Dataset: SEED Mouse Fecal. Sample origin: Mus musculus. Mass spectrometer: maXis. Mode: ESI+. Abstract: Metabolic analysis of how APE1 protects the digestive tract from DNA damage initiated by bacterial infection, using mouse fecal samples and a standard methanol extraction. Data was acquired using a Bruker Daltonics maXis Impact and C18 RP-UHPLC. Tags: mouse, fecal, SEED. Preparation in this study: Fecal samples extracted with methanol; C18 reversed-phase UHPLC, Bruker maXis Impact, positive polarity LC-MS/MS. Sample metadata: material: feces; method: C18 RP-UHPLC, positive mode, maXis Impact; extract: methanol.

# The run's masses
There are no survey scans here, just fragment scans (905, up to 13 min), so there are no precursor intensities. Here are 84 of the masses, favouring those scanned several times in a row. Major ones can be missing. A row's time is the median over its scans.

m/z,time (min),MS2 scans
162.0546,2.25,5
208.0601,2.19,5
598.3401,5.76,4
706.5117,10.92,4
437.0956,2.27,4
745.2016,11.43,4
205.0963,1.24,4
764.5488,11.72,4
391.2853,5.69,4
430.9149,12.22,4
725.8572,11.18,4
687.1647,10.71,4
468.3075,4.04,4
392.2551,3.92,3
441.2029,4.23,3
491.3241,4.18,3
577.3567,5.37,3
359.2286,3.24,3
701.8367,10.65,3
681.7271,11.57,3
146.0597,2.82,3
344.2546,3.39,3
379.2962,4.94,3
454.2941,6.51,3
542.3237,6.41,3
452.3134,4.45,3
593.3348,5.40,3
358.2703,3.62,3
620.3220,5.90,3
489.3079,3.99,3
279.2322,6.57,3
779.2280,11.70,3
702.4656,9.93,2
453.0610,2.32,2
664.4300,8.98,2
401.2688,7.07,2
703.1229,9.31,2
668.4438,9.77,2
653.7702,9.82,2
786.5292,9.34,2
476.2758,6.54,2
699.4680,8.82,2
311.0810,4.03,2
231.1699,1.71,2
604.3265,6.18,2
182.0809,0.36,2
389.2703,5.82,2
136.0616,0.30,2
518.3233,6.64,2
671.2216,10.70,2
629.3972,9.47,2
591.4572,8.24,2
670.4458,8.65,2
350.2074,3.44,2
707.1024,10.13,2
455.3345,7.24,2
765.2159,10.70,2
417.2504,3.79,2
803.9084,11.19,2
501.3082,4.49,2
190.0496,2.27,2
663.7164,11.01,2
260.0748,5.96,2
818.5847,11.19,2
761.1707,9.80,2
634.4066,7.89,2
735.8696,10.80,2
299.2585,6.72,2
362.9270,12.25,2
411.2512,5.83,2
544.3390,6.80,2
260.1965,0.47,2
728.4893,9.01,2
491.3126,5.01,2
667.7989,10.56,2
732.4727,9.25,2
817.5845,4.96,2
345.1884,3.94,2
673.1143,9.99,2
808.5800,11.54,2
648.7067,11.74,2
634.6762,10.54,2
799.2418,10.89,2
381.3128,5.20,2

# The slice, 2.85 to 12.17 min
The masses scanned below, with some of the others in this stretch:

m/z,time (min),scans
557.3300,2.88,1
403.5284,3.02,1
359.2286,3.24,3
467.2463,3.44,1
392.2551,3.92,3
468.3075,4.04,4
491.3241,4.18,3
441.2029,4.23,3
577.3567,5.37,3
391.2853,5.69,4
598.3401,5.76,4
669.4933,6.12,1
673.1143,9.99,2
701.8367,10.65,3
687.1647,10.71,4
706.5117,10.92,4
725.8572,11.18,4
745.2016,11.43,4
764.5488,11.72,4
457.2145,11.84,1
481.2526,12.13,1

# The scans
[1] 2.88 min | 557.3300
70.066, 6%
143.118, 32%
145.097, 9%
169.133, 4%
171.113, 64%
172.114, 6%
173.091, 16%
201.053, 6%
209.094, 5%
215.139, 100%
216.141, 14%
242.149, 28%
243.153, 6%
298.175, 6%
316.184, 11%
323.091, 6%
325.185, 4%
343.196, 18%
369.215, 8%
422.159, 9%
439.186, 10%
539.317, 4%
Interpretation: Tentative composition C25H45N6O8+.
Peak formulas, by exact mass:
- 539.317: C25H43N6O7+ (loss of H2O)
- 242.149: C11H20N3O3+
- 215.139: C10H19N2O3+
- 209.094: C10H13N2O3+
- 173.091: C7H13N2O3+
- 171.113: C8H15N2O2+
- 169.133: C9H17N2O+
- 145.097: C6H13N2O2+
- 143.118: C7H15N2O+
- 70.066: C4H8N+
Structure candidates for C25H44N6O8 [M+H]+, most likely first:
- CCC(C)C(NC(=O)C(NC(=O)CNC(=O)C(N)CC(C)C)C(C)O)C(=O)N1CCCC1C(=O)NCC(=O)O 15%
- something else 85%

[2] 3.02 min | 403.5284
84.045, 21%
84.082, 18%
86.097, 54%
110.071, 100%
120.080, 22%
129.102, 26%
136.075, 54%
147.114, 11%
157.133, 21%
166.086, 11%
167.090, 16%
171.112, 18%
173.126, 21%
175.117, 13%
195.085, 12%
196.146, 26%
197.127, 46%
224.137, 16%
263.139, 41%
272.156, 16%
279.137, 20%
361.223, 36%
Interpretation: Small ions: 86.097 C5H12N+, 84.082 C5H10N+, 84.045 C4H6NO+. Commonly read as 86.097 (leucine or isoleucine immonium), 84.082 (lysine or pipecolate immonium), 84.045 (glutamate or glutamine fragment), though other structures fit.

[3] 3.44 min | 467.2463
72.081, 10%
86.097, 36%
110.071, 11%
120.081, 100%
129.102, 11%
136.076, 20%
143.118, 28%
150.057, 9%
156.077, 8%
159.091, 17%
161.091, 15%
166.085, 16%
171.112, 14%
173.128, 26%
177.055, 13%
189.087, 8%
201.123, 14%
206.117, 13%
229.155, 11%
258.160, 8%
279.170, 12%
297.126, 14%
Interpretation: Small ions: 161.091 C6H13N2O3+, 86.097 C5H12N+, 72.081 C4H10N+. Commonly read as 86.097 (leucine or isoleucine immonium), though other structures fit.

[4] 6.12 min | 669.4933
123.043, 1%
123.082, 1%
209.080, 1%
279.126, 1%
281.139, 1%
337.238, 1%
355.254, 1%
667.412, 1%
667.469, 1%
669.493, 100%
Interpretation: Tentative composition C36H70NaO9+. This ion alone may not settle the call.

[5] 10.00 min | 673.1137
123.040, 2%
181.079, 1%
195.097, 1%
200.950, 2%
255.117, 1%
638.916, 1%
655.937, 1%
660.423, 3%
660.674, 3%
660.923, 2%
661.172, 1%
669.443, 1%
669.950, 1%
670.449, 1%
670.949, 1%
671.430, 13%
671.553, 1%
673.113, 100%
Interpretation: Tentative composition C27H31KNaO16+. This ion alone may not settle the call.

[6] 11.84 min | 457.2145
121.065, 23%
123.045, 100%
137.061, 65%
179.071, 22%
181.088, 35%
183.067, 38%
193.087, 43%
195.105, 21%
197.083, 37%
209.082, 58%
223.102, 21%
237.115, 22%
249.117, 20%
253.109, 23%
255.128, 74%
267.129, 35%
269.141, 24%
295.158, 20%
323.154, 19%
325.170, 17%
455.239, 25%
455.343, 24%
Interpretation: Neutral losses: C5H8O4 to 325.170.

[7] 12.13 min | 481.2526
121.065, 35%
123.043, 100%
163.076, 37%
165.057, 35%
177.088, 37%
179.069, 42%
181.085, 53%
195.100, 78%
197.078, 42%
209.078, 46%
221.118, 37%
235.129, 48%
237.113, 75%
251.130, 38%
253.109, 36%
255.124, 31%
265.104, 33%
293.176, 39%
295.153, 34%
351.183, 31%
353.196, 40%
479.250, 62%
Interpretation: Tentative composition C24H30N10Na+. This ion alone may not settle the call.
Peak formulas, by exact mass:
- 251.130: C15H15N4+
- 209.078: C10H10N4Na+
- 197.078: C9H10N4Na+
- 177.088: C7H9N6+

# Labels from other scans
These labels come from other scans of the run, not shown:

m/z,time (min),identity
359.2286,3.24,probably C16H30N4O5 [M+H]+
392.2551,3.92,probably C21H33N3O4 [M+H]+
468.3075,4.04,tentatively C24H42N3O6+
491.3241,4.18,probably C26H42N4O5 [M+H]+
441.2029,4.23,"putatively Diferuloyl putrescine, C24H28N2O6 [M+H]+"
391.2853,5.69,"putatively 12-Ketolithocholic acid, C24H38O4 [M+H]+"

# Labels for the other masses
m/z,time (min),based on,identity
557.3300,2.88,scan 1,tentatively C25H45N6O8+
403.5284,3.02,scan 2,unlabelled
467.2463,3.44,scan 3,unlabelled
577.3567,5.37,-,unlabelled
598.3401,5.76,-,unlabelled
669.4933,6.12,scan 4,tentatively C36H70NaO9+
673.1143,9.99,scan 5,"tentatively C27H31KNaO16+, in a PEG-type series, so probably a contaminant"
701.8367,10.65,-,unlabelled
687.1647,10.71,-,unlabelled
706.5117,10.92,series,"probably an ethoxylated polymer, in a series 44.026 Da apart in neutral mass"
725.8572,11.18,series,"probably an ethoxylated polymer, in a series 44.026 Da apart in neutral mass"
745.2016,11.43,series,"probably an ethoxylated polymer, in a series 44.026 Da apart in neutral mass"
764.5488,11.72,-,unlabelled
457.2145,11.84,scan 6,unlabelled
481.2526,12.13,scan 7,tentatively C24H30N10Na+